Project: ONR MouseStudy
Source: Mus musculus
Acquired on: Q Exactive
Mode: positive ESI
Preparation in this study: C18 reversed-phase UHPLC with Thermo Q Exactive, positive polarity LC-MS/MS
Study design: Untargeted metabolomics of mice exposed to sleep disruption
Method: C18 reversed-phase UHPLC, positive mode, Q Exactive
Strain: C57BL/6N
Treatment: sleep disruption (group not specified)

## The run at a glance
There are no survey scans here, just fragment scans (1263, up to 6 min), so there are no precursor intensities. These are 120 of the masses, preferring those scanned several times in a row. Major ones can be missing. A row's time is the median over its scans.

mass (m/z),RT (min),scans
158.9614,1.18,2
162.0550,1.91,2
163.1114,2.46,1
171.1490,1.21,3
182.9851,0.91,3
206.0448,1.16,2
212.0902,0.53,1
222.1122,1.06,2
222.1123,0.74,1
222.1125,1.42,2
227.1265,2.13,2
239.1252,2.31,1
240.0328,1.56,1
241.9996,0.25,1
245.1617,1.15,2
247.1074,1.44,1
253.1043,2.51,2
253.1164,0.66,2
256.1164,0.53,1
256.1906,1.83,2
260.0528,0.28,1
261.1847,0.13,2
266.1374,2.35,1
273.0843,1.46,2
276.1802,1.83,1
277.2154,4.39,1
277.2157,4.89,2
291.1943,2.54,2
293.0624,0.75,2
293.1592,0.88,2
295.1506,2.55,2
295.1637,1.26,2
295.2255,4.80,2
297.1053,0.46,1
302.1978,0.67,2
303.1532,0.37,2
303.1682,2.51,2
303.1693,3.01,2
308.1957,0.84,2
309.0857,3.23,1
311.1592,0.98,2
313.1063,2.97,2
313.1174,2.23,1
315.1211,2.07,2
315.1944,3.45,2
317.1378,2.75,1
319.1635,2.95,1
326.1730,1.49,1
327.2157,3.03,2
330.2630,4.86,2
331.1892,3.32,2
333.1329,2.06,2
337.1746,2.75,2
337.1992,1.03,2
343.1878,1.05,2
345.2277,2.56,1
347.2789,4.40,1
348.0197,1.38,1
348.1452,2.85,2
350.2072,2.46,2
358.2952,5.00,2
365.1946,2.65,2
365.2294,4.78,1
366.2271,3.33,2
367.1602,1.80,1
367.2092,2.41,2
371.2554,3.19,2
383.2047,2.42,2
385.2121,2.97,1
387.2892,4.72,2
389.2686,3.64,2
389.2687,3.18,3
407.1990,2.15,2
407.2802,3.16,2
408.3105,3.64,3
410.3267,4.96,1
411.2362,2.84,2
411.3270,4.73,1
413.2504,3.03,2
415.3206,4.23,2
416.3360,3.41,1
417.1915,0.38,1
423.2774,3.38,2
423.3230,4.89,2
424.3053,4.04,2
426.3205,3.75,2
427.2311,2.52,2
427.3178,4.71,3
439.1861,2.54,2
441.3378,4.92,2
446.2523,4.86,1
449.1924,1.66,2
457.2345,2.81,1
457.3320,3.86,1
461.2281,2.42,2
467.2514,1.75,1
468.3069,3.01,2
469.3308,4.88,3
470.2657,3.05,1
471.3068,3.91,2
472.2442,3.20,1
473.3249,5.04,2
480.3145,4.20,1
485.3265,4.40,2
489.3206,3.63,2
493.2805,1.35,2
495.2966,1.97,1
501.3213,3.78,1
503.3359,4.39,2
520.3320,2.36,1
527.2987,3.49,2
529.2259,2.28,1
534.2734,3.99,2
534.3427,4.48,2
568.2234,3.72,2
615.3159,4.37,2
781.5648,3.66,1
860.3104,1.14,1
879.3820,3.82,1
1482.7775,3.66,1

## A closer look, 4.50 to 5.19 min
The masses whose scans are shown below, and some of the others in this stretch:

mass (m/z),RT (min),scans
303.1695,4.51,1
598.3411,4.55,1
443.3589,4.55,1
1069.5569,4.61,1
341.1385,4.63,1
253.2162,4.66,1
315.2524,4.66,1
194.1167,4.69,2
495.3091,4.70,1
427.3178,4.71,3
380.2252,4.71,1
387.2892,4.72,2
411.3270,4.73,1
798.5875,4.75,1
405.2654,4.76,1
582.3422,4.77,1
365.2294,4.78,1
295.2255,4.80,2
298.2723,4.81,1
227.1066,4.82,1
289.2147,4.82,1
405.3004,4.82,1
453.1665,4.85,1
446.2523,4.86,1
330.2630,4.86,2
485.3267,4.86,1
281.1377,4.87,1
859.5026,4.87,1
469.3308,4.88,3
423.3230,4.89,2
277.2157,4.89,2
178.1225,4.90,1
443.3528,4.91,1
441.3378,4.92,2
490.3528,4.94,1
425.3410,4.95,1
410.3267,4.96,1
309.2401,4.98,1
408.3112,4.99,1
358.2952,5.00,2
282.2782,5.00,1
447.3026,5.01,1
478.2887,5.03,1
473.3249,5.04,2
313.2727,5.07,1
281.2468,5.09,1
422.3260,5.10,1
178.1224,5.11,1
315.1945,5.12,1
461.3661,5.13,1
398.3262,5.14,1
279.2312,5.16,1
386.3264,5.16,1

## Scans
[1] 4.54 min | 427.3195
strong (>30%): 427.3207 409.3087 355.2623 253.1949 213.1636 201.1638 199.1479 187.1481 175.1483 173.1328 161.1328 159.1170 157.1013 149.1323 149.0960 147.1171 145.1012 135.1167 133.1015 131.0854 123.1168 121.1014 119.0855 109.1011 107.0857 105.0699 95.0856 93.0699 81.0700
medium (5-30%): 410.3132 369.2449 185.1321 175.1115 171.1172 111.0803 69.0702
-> Precursor ion composition C28H43O3+; no structure assigned.
Fragment ions: 427.3207 precursor; 409.3087 C28H41O2+ (H2O lost); 355.2623 C24H35O2+ (C4H8O lost); 253.1949 C19H25+ (C9H18O3 lost); 213.1636 C16H21+; 201.1638 C15H21+; 199.1479 C15H19+; 187.1481 C14H19+; 185.1321 C14H17+; 175.1483 C13H19+; 175.1115 C12H15O+; 173.1328 C13H17+; 171.1172 C13H15+; 161.1328 C12H17+; 159.1170 C12H15+; 157.1013 C12H13+; 149.1323 C11H17+; 149.0960 C10H13O+; 147.1171 C11H15+; 145.1012 C11H13+; 135.1167 C10H15+; 133.1015 C10H13+; 131.0854 C10H11+; 123.1168 C9H15+; 119.0855 C9H11+; 111.0803 C7H11O+; 109.1011 C8H13+; 107.0857 C8H11+; 105.0699 C8H9+; 95.0856 C7H11+; 93.0699 C7H9+; 81.0700 C6H9+; 69.0702 C5H9+

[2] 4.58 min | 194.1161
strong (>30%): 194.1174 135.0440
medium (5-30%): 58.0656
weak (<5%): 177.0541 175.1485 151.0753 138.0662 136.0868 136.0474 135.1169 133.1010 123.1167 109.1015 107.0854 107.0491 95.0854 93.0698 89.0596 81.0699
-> Ion formula C11H16NO2+; adduct and structure open. Estimated probability 1.00.
Fragment ions: 194.1174 precursor; 151.0753 C9H11O2+ (C2H5N lost); 135.1169 C10H15+ (CHNO2 lost); 135.0440 C8H7O2+ (C3H9N lost); 133.1010 C10H13+ (CH3NO2 lost); 109.1015 C8H13+ (C3H3NO2 lost); 107.0854 C8H11+ (C3H5NO2 lost); 95.0854 C7H11+ (C4H5NO2 lost); 81.0699 C6H9+ (C5H7NO2 lost); 58.0656 C3H8N+ (C8H8O2 lost)

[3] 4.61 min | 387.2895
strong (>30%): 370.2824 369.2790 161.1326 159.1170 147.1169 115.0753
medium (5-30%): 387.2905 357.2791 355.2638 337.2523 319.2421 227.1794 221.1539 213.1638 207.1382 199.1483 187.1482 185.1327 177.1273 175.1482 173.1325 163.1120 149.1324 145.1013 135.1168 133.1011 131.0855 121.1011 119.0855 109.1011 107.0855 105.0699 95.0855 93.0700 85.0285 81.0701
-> Ion formula C25H39O3+; adduct and structure open. Estimated probability 1.00. Likely class: Steroids and steroid derivatives.
Fragment ions: 387.2905 precursor; 369.2790 C25H37O2+ (H2O lost); 357.2791 C24H37O2+ (CH2O lost); 355.2638 C24H35O2+ (CH4O lost); 337.2523 C24H33O+; 319.2421 C24H31+; 227.1794 C17H23+ (C8H16O3 lost); 221.1539 C14H21O2+ (C11H18O lost); 213.1638 C16H21+ (C9H18O3 lost); 207.1382 C13H19O2+ (C12H20O lost); 199.1483 C15H19+ (C10H20O3 lost); 187.1482 C14H19+; 185.1327 C14H17+; 177.1273 C12H17O+; 175.1482 C13H19+; 173.1325 C13H17+; 163.1120 C11H15O+; 161.1326 C12H17+; 159.1170 C12H15+; 149.1324 C11H17+; 147.1169 C11H15+; 145.1013 C11H13+; 135.1168 C10H15+; 133.1011 C10H13+; 131.0855 C10H11+; 119.0855 C9H11+; 115.0753 C6H11O2+; 109.1011 C8H13+; 107.0855 C8H11+; 105.0699 C8H9+; 95.0855 C7H11+; 93.0700 C7H9+; 85.0285 C4H5O2+; 81.0701 C6H9+

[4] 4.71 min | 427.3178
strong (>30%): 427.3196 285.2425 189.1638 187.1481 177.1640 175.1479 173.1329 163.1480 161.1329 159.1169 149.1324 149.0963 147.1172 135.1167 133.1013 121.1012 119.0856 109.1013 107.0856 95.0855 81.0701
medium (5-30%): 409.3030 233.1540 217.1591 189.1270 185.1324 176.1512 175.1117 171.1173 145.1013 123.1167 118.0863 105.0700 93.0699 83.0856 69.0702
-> Ion formula C28H43O3+; adduct and structure open. Estimated probability 0.99.
Fragment ions: 427.3196 precursor; 285.2425 C17H33O3+ (C11H10 lost); 233.1540 C15H21O2+ (C13H22O lost); 217.1591 C15H21O+; 189.1638 C14H21+; 189.1270 C13H17O+; 187.1481 C14H19+; 185.1324 C14H17+; 177.1640 C13H21+; 175.1479 C13H19+; 175.1117 C12H15O+; 173.1329 C13H17+; 171.1173 C13H15+; 163.1480 C12H19+; 161.1329 C12H17+; 159.1169 C12H15+; 149.1324 C11H17+; 149.0963 C10H13O+; 147.1172 C11H15+; 145.1013 C11H13+; 135.1167 C10H15+; 133.1013 C10H13+; 123.1167 C9H15+; 119.0856 C9H11+; 109.1013 C8H13+; 107.0856 C8H11+; 105.0700 C8H9+; 95.0855 C7H11+; 93.0699 C7H9+; 83.0856 C6H11+; 81.0701 C6H9+; 69.0702 C5H9+

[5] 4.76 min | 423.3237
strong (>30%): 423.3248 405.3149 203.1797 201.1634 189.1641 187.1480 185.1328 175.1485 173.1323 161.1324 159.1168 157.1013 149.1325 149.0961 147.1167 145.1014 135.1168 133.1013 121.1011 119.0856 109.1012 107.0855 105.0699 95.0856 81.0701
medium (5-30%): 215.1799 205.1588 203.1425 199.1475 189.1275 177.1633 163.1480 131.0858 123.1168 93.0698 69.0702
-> Ion formula C29H43O2+; adduct and structure open. Estimated probability 1.00. Likely class: Prenol lipids.
Fragment ions: 423.3248 precursor; 405.3149 C29H41O+ (H2O lost); 215.1799 C16H23+; 205.1588 C14H21O+; 203.1797 C15H23+; 203.1425 C14H19O+; 201.1634 C15H21+; 199.1475 C15H19+; 189.1641 C14H21+; 189.1275 C13H17O+; 187.1480 C14H19+; 185.1328 C14H17+; 177.1633 C13H21+; 175.1485 C13H19+; 173.1323 C13H17+; 163.1480 C12H19+; 161.1324 C12H17+; 159.1168 C12H15+; 157.1013 C12H13+; 149.1325 C11H17+; 149.0961 C10H13O+; 147.1167 C11H15+; 145.1014 C11H13+; 135.1168 C10H15+; 133.1013 C10H13+; 131.0858 C10H11+; 123.1168 C9H15+; 119.0856 C9H11+; 109.1012 C8H13+; 107.0855 C8H11+; 105.0699 C8H9+; 95.0856 C7H11+; 93.0698 C7H9+; 81.0701 C6H9+; 69.0702 C5H9+

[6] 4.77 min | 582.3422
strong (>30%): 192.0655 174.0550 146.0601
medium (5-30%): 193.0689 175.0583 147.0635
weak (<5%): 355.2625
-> Ion formula C34H48NO7+; adduct and structure open. Estimated probability 0.98. Likely class: Steroids and steroid derivatives.
Fragment ions: 192.0655 C10H10NO3+; 174.0550 C10H8NO2+; 146.0601 C9H8NO+

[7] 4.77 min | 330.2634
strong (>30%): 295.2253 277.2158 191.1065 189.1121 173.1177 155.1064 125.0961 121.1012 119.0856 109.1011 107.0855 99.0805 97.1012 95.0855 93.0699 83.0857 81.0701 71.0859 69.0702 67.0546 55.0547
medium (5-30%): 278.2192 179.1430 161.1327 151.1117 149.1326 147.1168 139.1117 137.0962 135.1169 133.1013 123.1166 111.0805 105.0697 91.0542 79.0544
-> Likely formula C18H32O4 ([M+NH4]+, ion C18H36NO4+). Estimated probability 0.97.
Fragment ions: 295.2253 C18H31O3+ (H2O + NH3 lost); 277.2158 C18H29O2+ (2 H2O + NH3 lost); 189.1121 C9H17O4+ (C9H19N lost); 179.1430 C12H19O+; 173.1177 C9H17O3+ (C9H19NO lost); 161.1327 C12H17+; 155.1064 C9H15O2+ (C9H21NO2 lost); 151.1117 C10H15O+; 149.1326 C11H17+; 147.1168 C11H15+; 139.1117 C9H15O+ (C9H21NO3 lost); 137.0962 C9H13O+; 135.1169 C10H15+; 133.1013 C10H13+; 125.0961 C8H13O+; 123.1166 C9H15+; 119.0856 C9H11+; 111.0805 C7H11O+; 109.1011 C8H13+; 107.0855 C8H11+; 105.0697 C8H9+; 99.0805 C6H11O+; 97.1012 C7H13+; 95.0855 C7H11+; 93.0699 C7H9+; 91.0542 C7H7+; 83.0857 C6H11+; 81.0701 C6H9+; 79.0544 C6H7+; 71.0859 C5H11+; 69.0702 C5H9+; 67.0546 C5H7+; 55.0547 C4H7+

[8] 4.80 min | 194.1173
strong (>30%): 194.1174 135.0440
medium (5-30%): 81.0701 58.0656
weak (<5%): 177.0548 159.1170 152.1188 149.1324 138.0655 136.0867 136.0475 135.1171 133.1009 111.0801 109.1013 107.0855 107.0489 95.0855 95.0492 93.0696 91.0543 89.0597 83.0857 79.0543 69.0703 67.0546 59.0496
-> Ion formula C11H16NO2+; adduct and structure open. Estimated probability 1.00.
Possible structures for C11H16NO2 [M]+ (probability): (4-carboxyphenyl)methyl-trimethylazanium, C[N+](C)(C)Cc1ccc(C(=O)O)cc1: 0.15; something else: 0.85
Fragment ions: 194.1174 precursor; 135.1171 C10H15+ (CHNO2 lost); 135.0440 C8H7O2+ (C3H9N lost); 107.0855 C8H11+ (C3H5NO2 lost); 107.0489 C7H7O+ (C4H9NO lost); 95.0855 C7H11+ (C4H5NO2 lost); 93.0696 C7H9+ (C4H7NO2 lost); 81.0701 C6H9+ (C5H7NO2 lost); 79.0543 C6H7+ (C5H9NO2 lost); 67.0546 C5H7+ (C6H9NO2 lost); 59.0496 C3H7O+ (C8H9NO lost); 58.0656 C3H8N+ (C8H8O2 lost)

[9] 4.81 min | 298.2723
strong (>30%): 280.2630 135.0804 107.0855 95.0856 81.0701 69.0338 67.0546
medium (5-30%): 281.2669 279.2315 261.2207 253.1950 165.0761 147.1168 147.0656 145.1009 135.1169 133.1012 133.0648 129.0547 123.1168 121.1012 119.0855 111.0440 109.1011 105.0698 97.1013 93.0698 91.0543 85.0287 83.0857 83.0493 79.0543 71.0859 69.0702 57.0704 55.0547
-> Likely formula C18H35NO2 ([M+H]+, ion C18H36NO2+). Estimated probability 0.79.
Fragment ions: 280.2630 C18H34NO+ (H2O lost); 147.1168 C11H15+; 145.1009 C11H13+; 135.1169 C10H15+; 135.0804 C9H11O+; 133.1012 C10H13+; 123.1168 C9H15+ (C9H21NO2 lost); 119.0855 C9H11+; 111.0440 C6H7O2+; 109.1011 C8H13+ (C10H23NO2 lost); 107.0855 C8H11+; 105.0698 C8H9+; 97.1013 C7H13+; 95.0856 C7H11+; 93.0698 C7H9+; 91.0543 C7H7+; 85.0287 C4H5O2+; 83.0857 C6H11+; 83.0493 C5H7O+; 81.0701 C6H9+; 79.0543 C6H7+; 71.0859 C5H11+; 69.0702 C5H9+; 69.0338 C4H5O+; 67.0546 C5H7+; 57.0704 C4H9+; 55.0547 C4H7+

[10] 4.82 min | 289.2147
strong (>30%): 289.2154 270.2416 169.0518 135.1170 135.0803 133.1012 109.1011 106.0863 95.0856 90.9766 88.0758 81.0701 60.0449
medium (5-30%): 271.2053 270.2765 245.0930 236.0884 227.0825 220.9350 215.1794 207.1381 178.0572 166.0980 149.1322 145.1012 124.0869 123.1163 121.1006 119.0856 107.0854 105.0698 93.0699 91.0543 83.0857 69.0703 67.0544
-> Ion formula probably C19H29O2+. Estimated probability 0.55.
Fragment ions: 289.2154 precursor; 271.2053 C19H27O+ (H2O lost); 215.1794 C16H23+ (C3H6O2 lost); 207.1381 C13H19O2+ (C6H10 lost); 166.0980 C10H14O2+•; 149.1322 C11H17+ (C8H12O2 lost); 145.1012 C11H13+ (C8H16O2 lost); 135.1170 C10H15+ (C9H14O2 lost); 135.0803 C9H11O+ (C10H18O lost); 133.1012 C10H13+ (C9H16O2 lost); 123.1163 C9H15+ (C10H14O2 lost); 119.0856 C9H11+ (C10H18O2 lost); 109.1011 C8H13+ (C11H16O2 lost); 107.0854 C8H11+ (C11H18O2 lost); 105.0698 C8H9+ (C11H20O2 lost); 95.0856 C7H11+ (C12H18O2 lost); 93.0699 C7H9+ (C12H20O2 lost); 91.0543 C7H7+ (C12H22O2 lost); 83.0857 C6H11+; 81.0701 C6H9+; 69.0703 C5H9+; 67.0544 C5H7+

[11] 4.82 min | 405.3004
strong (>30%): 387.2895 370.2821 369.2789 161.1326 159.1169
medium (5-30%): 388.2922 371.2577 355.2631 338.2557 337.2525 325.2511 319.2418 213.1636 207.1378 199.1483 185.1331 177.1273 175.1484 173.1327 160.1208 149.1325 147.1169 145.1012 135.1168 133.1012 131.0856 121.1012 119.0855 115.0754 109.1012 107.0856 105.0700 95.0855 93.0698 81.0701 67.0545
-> Likely COC(=O)CCC(C)C1CCC2C3CC(=O)C4CC(O)CCC4(C)C3CCC12C or a close isomer (C25H40O4, [M+H]+). Estimated probability 0.88. Likely class: Steroids and steroid derivatives.
Possible structures for C25H40O4 [M+H]+ (probability): COC(=O)CCC(C)C1CCC2C3CC(=O)C4CC(O)CCC4(C)C3CCC12C: 0.17; COC(=O)CCC(C)C1CCC2C3C(=O)CC4CC(O)CCC4(C)C3CCC12C: 0.11; COC(=O)CCC(C)C1CCC2C3CCC4CC(O)CCC4(C)C34OC4CC12C: 0.06; COC(=O)CCC(C)C1CCC2C3CCC4COC(=O)CCC4(C)C3CCC12C: 0.03; COC(=O)CCC(C)C1CCC2C3CCC4CC(=O)CCC4(C)C3CC(O)C12C: 0.03; something else: 0.60
Fragment ions: 387.2895 C25H39O3+ (H2O lost); 371.2577 C24H35O3+; 369.2789 C25H37O2+ (2 H2O lost); 355.2631 C24H35O2+; 337.2525 C24H33O+; 325.2511 C23H33O+; 319.2418 C24H31+; 213.1636 C16H21+ (C9H20O4 lost); 207.1378 C13H19O2+ (C12H22O2 lost); 199.1483 C15H19+; 185.1331 C14H17+; 177.1273 C12H17O+; 175.1484 C13H19+; 173.1327 C13H17+; 161.1326 C12H17+; 159.1169 C12H15+; 149.1325 C11H17+; 147.1169 C11H15+; 145.1012 C11H13+; 135.1168 C10H15+; 133.1012 C10H13+; 131.0856 C10H11+; 119.0855 C9H11+; 115.0754 C6H11O2+; 109.1012 C8H13+; 107.0856 C8H11+; 105.0700 C8H9+; 95.0855 C7H11+; 93.0698 C7H9+; 81.0701 C6H9+; 67.0545 C5H7+

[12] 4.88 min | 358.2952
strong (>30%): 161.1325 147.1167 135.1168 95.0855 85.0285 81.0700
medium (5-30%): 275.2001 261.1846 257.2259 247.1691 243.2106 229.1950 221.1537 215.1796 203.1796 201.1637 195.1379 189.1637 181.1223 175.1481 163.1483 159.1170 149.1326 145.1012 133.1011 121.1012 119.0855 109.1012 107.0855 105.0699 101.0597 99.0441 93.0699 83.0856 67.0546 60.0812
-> CAR 13:0, C20H39NO4, [M+H]+; acylcarnitine by its class-specific fragments.
Fragment ions: 257.2259 C19H29+; 243.2106 C18H27+; 229.1950 C17H25+; 195.1379 C12H19O2+; 189.1637 C14H21+; 181.1223 C11H17O2+; 175.1481 C13H19+; 163.1483 C12H19+; 161.1325 C12H17+; 159.1170 C12H15+; 149.1326 C11H17+; 147.1167 C11H15+; 145.1012 C11H13+; 135.1168 C10H15+; 133.1011 C10H13+; 119.0855 C9H11+; 109.1012 C8H13+; 107.0855 C8H11+; 105.0699 C8H9+; 101.0597 C5H9O2+; 99.0441 C5H7O2+; 95.0855 C7H11+; 93.0699 C7H9+; 85.0285 C4H5O2+; 83.0856 C6H11+; 81.0700 C6H9+; 67.0546 C5H7+; 60.0812 C3H10N+

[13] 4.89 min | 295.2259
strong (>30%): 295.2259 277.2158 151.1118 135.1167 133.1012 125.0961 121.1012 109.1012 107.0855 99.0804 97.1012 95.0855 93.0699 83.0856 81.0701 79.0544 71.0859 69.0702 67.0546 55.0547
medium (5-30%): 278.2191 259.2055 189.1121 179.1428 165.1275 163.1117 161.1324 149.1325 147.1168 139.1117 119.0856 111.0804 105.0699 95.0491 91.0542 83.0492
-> Elutes with scan 7, and the two masses fit one molecule, C18H32O4, as [M+NH4]+ there and [M+H-H2O]+ here. That would make the ion C18H31O3+.
Fragment ions: 295.2259 precursor; 277.2158 C18H29O2+ (H2O lost); 259.2055 C18H27O+ (2 H2O lost); 179.1428 C12H19O+ (C6H12O2 lost); 165.1275 C11H17O+ (C7H14O2 lost); 163.1117 C11H15O+ (C7H16O2 lost); 161.1324 C12H17+ (C6H14O3 lost); 151.1118 C10H15O+ (C8H16O2 lost); 149.1325 C11H17+ (C7H14O3 lost); 147.1168 C11H15+ (C7H16O3 lost); 139.1117 C9H15O+ (C9H16O2 lost); 135.1167 C10H15+ (C8H16O3 lost); 133.1012 C10H13+ (C8H18O3 lost); 125.0961 C8H13O+ (C10H18O2 lost); 119.0856 C9H11+ (C9H20O3 lost); 111.0804 C7H11O+ (C11H20O2 lost); 109.1012 C8H13+ (C10H18O3 lost); 107.0855 C8H11+ (C10H20O3 lost); 105.0699 C8H9+ (C10H22O3 lost); 99.0804 C6H11O+ (C12H20O2 lost); 97.1012 C7H13+ (C11H18O3 lost); 95.0855 C7H11+; 95.0491 C6H7O+; 93.0699 C7H9+; 91.0542 C7H7+; 83.0856 C6H11+; 83.0492 C5H7O+; 81.0701 C6H9+; 79.0544 C6H7+; 71.0859 C5H11+; 69.0702 C5H9+; 67.0546 C5H7+; 55.0547 C4H7+

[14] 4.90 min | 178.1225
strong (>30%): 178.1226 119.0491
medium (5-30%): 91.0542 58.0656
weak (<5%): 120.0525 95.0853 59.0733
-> Ion formula C11H16NO+; adduct and structure open. Estimated probability 1.00. Likely class: Benzene and substituted derivatives.
Possible structures for C11H16NO [M]+ (probability): (3-formylphenyl)methyl-trimethylazanium, C[N+](C)(C)Cc1cccc(C=O)c1: 0.34; (2-formylphenyl)methyl-trimethylazanium, C[N+](C)(C)Cc1ccccc1C=O: 0.27; trimethyl(phenacyl)azanium, C[N+](C)(C)CC(=O)c1ccccc1: 0.16; (4-formylphenyl)methyl-trimethylazanium, C[N+](C)(C)Cc1ccc(C=O)cc1: 0.04; something else: 0.19
Fragment ions: 178.1226 precursor; 119.0491 C8H7O+ (C3H9N lost); 91.0542 C7H7+ (C4H9NO lost); 58.0656 C3H8N+ (C8H8O lost)

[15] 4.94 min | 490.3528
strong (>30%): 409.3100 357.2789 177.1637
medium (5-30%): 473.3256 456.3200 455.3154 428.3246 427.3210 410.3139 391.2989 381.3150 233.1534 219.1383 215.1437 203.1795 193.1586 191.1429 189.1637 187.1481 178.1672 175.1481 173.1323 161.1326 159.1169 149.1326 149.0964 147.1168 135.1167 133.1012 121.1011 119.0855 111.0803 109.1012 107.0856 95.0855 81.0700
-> Ion formula C29H48NO5+; adduct and structure open. Estimated probability 1.00.
Fragment ions: 473.3256 C29H45O5+ (NH3 lost); 455.3154 C29H43O4+ (H2O + NH3 lost); 427.3210 C28H43O3+ (CH5NO2 lost); 409.3100 C28H41O2+; 391.2989 C28H39O+; 381.3150 C27H41O+ (C2H7NO4 lost); 357.2789 C24H37O2+ (C5H11NO3 lost); 233.1534 C15H21O2+; 219.1383 C14H19O2+; 215.1437 C15H19O+; 203.1795 C15H23+; 193.1586 C13H21O+; 191.1429 C13H19O+; 189.1637 C14H21+; 187.1481 C14H19+; 177.1637 C13H21+; 175.1481 C13H19+; 173.1323 C13H17+; 161.1326 C12H17+; 159.1169 C12H15+; 149.1326 C11H17+; 149.0964 C10H13O+; 147.1168 C11H15+; 135.1167 C10H15+; 133.1012 C10H13+; 119.0855 C9H11+; 111.0803 C7H11O+; 109.1012 C8H13+; 107.0856 C8H11+; 95.0855 C7H11+; 81.0700 C6H9+

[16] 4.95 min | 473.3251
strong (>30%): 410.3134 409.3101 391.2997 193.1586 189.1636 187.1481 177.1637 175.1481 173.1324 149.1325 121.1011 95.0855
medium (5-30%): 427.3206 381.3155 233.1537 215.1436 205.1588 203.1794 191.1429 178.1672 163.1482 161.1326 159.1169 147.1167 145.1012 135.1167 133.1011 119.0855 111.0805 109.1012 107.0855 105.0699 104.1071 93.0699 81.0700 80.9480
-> Likely formula C29H44O5 ([M+H]+, ion C29H45O5+). Estimated probability 0.97. Likely class: Prenol lipids.
Fragment ions: 427.3206 C28H43O3+ (CH2O2 lost); 409.3101 C28H41O2+ (CH2O2 + H2O lost); 391.2997 C28H39O+; 381.3155 C27H41O+ (C2H4O4 lost); 233.1537 C15H21O2+; 215.1436 C15H19O+; 205.1588 C14H21O+; 203.1794 C15H23+; 193.1586 C13H21O+; 191.1429 C13H19O+; 189.1636 C14H21+; 187.1481 C14H19+; 177.1637 C13H21+; 175.1481 C13H19+; 173.1324 C13H17+; 163.1482 C12H19+; 161.1326 C12H17+; 159.1169 C12H15+; 149.1325 C11H17+; 147.1167 C11H15+; 145.1012 C11H13+; 135.1167 C10H15+; 133.1011 C10H13+; 119.0855 C9H11+; 111.0805 C7H11O+; 109.1012 C8H13+; 107.0855 C8H11+; 105.0699 C8H9+; 95.0855 C7H11+; 93.0699 C7H9+; 81.0700 C6H9+

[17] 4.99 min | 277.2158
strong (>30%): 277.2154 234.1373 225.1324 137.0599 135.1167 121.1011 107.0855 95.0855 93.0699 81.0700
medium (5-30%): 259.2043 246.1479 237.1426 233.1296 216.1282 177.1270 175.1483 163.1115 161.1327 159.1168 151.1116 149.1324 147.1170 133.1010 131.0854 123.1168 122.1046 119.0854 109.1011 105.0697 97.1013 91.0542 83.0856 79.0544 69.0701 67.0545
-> This mass peaks at the same time as that of scan 7, and the two masses fit one molecule, C18H32O4, as [M+NH4]+ there and [M+H-2H2O]+ here. The ion is then C18H29O2+.
Fragment ions: 277.2154 precursor; 259.2043 C18H27O+ (H2O lost); 177.1270 C12H17O+ (C6H12O lost); 175.1483 C13H19+ (C5H10O2 lost); 163.1115 C11H15O+ (C7H14O lost); 161.1327 C12H17+ (C6H12O2 lost); 159.1168 C12H15+ (C6H14O2 lost); 151.1116 C10H15O+ (C8H14O lost); 149.1324 C11H17+ (C7H12O2 lost); 147.1170 C11H15+ (C7H14O2 lost); 137.0599 C8H9O2+ (C10H20 lost); 135.1167 C10H15+ (C8H14O2 lost); 133.1010 C10H13+ (C8H16O2 lost); 131.0854 C10H11+ (C8H18O2 lost); 123.1168 C9H15+ (C9H14O2 lost); 119.0854 C9H11+ (C9H18O2 lost); 109.1011 C8H13+ (C10H16O2 lost); 107.0855 C8H11+ (C10H18O2 lost); 105.0697 C8H9+ (C10H20O2 lost); 97.1013 C7H13+ (C11H16O2 lost); 95.0855 C7H11+ (C11H18O2 lost); 93.0699 C7H9+ (C11H20O2 lost); 91.0542 C7H7+ (C11H22O2 lost); 83.0856 C6H11+ (C12H18O2 lost); 81.0700 C6H9+ (C12H20O2 lost); 79.0544 C6H7+ (C12H22O2 lost); 69.0701 C5H9+; 67.0545 C5H7+

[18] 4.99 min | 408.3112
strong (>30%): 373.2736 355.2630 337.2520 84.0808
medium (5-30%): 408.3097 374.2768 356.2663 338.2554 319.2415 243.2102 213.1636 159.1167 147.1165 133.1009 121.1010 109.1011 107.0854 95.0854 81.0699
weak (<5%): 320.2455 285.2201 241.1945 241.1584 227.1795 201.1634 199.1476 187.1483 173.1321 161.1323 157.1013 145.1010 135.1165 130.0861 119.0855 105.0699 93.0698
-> Ion formula C24H42NO4+; adduct and structure open. Estimated probability 1.00. Likely class: Steroids and steroid derivatives.
Fragment ions: 408.3097 precursor; 373.2736 C24H37O3+ (H2O + NH3 lost); 355.2630 C24H35O2+ (2 H2O + NH3 lost); 337.2520 C24H33O+; 319.2415 C24H31+; 243.2102 C18H27+ (C6H15NO4 lost); 213.1636 C16H21+; 161.1323 C12H17+; 159.1167 C12H15+; 147.1165 C11H15+; 145.1010 C11H13+; 135.1165 C10H15+; 133.1009 C10H13+; 119.0855 C9H11+; 109.1011 C8H13+; 107.0854 C8H11+; 95.0854 C7H11+; 81.0699 C6H9+

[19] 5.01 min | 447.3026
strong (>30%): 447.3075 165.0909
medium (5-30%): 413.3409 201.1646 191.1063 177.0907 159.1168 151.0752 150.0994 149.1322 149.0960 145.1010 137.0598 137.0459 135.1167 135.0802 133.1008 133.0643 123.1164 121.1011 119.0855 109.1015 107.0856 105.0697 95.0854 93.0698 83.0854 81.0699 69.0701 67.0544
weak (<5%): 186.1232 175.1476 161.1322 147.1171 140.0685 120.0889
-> Small ions: 161.1322 C12H17+, 159.1168 C12H15+, 149.1322 C11H17+, 147.1171 C11H15+, 145.1010 C11H13+, 135.1167 C10H15+, 133.1008 C10H13+, 123.1164 C9H15+, 119.0855 C9H11+, 109.1015 C8H13+, 107.0856 C8H11+, 105.0697 C8H9+, 95.0854 C7H11+, 93.0698 C7H9+, 83.0854 C6H11+, 81.0699 C6H9+, 69.0701 C5H9+, 67.0544 C5H7+. No formula scored well. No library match.

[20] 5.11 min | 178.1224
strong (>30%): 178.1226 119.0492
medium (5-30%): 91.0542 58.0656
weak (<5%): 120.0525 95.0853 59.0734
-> Ion formula C11H16NO+; adduct and structure open. Estimated probability 1.00. Likely class: Benzene and substituted derivatives.
Possible structures for C11H16NO [M]+ (probability): (3-formylphenyl)methyl-trimethylazanium, C[N+](C)(C)Cc1cccc(C=O)c1: 0.34; (2-formylphenyl)methyl-trimethylazanium, C[N+](C)(C)Cc1ccccc1C=O: 0.27; trimethyl(phenacyl)azanium, C[N+](C)(C)CC(=O)c1ccccc1: 0.16; (4-formylphenyl)methyl-trimethylazanium, C[N+](C)(C)Cc1ccc(C=O)cc1: 0.04; something else: 0.19
Fragment ions: 178.1226 precursor; 119.0492 C8H7O+ (C3H9N lost); 91.0542 C7H7+ (C4H9NO lost); 58.0656 C3H8N+ (C8H8O lost)

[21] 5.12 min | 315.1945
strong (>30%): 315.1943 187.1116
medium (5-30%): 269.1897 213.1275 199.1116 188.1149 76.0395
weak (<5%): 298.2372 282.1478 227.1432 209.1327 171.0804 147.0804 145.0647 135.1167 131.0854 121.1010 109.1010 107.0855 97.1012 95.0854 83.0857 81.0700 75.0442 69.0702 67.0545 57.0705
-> Ion formula C20H27O3+; adduct and structure open. Estimated probability 1.00. Likely class: Prenol lipids.
Fragment ions: 315.1943 precursor; 269.1897 C19H25O+ (CH2O2 lost); 227.1432 C16H19O+ (C4H8O2 lost); 213.1275 C15H17O+ (C5H10O2 lost); 199.1116 C14H15O+ (C6H12O2 lost); 187.1116 C13H15O+ (C7H12O2 lost); 95.0854 C7H11+; 81.0700 C6H9+

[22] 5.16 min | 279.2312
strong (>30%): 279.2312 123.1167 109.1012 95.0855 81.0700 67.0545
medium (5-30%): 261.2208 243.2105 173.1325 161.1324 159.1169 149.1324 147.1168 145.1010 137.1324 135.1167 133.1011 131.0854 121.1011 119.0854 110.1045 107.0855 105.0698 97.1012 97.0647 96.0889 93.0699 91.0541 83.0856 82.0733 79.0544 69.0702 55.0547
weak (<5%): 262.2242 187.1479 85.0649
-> Ion formula C18H31O2+; adduct and structure open. Estimated probability 1.00. Likely class: Fatty Acyls. Possibly formed in the source.
Fragment ions: 279.2312 precursor; 261.2208 C18H29O+ (H2O lost); 243.2105 C18H27+ (2 H2O lost); 161.1324 C12H17+ (C6H14O2 lost); 149.1324 C11H17+ (C7H14O2 lost); 147.1168 C11H15+ (C7H16O2 lost); 145.1010 C11H13+; 137.1324 C10H17+ (C8H14O2 lost); 135.1167 C10H15+ (C8H16O2 lost); 133.1011 C10H13+ (C8H18O2 lost); 131.0854 C10H11+; 123.1167 C9H15+ (C9H16O2 lost); 119.0854 C9H11+ (C9H20O2 lost); 109.1012 C8H13+ (C10H18O2 lost); 107.0855 C8H11+ (C10H20O2 lost); 105.0698 C8H9+ (C10H22O2 lost); 97.1012 C7H13+ (C11H18O2 lost); 97.0647 C6H9O+ (C12H22O lost); 95.0855 C7H11+ (C11H20O2 lost); 93.0699 C7H9+ (C11H22O2 lost); 91.0541 C7H7+ (C11H24O2 lost); 85.0649 C5H9O+ (C13H22O lost); 83.0856 C6H11+ (C12H20O2 lost); 81.0700 C6H9+ (C12H22O2 lost); 79.0544 C6H7+; 69.0702 C5H9+; 67.0545 C5H7+; 55.0547 C4H7+

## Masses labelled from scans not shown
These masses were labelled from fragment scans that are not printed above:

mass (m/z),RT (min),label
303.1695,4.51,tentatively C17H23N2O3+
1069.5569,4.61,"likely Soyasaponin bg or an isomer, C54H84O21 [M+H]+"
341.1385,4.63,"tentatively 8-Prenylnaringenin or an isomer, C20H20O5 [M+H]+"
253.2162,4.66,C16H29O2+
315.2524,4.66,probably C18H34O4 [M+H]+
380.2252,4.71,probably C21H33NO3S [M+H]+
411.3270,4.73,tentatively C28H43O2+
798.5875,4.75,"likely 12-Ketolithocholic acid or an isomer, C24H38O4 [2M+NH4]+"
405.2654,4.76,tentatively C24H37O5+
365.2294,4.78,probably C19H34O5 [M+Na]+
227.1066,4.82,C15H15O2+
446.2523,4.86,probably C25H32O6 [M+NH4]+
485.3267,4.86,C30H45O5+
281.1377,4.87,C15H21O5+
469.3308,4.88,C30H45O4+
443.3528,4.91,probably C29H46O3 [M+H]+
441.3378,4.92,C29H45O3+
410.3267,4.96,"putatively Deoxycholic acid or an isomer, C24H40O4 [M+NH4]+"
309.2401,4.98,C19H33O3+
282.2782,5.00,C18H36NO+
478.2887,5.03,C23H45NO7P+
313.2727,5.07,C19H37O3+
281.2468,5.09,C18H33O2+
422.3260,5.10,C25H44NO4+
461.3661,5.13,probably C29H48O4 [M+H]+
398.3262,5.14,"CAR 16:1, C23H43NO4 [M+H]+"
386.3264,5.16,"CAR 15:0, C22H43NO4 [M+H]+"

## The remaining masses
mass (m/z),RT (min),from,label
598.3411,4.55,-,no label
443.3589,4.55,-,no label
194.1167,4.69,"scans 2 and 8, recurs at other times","C11H16NO2+ (perhaps background, or a peak's tail)"
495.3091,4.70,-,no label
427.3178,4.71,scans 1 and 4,C28H43O3+
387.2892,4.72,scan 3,C25H39O3+
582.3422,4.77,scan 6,C34H48NO7+
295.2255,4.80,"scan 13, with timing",probably [M+H-H2O]+ of the molecule that gives 330.2630 (C18H32O4)
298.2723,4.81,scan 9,probably C18H35NO2 [M+H]+
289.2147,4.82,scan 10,tentatively C19H29O2+
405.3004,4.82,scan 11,"likely COC(=O)CCC(C)C1CCC2C3CC(=O)C4CC(O)CCC4(C)C3CCC12C or an isomer, C25H40O4 [M+H]+"
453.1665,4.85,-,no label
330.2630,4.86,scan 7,probably C18H32O4 [M+NH4]+
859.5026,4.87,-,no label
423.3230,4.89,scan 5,C29H43O2+
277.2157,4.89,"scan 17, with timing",probably [M+H-2H2O]+ of the molecule that gives 330.2630 (C18H32O4)
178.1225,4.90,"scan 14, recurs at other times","C11H16NO+ (perhaps background, or a peak's tail)"
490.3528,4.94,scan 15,C29H48NO5+
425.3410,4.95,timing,probably [M+H-H2O]+ of the molecule that gives 443.3528 (C29H46O3)
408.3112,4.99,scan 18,C24H42NO4+
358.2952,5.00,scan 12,"CAR 13:0, C20H39NO4 [M+H]+"
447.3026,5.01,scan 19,no label
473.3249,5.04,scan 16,probably C29H44O5 [M+H]+
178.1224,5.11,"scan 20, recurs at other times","C11H16NO+ (perhaps background, or a peak's tail)"
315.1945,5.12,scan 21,C20H27O3+
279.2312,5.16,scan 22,C18H31O2+

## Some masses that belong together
- At 4.86 min, 3 masses probably come from one molecule, C18H32O4: 330.2630 [M+NH4]+, 295.2255 [M+H-H2O]+ and 277.2157 [M+H-2H2O]+.
- At 4.91 min, 2 masses probably come from one molecule, C29H46O3: 443.3528 [M+H]+ and 425.3410 [M+H-H2O]+.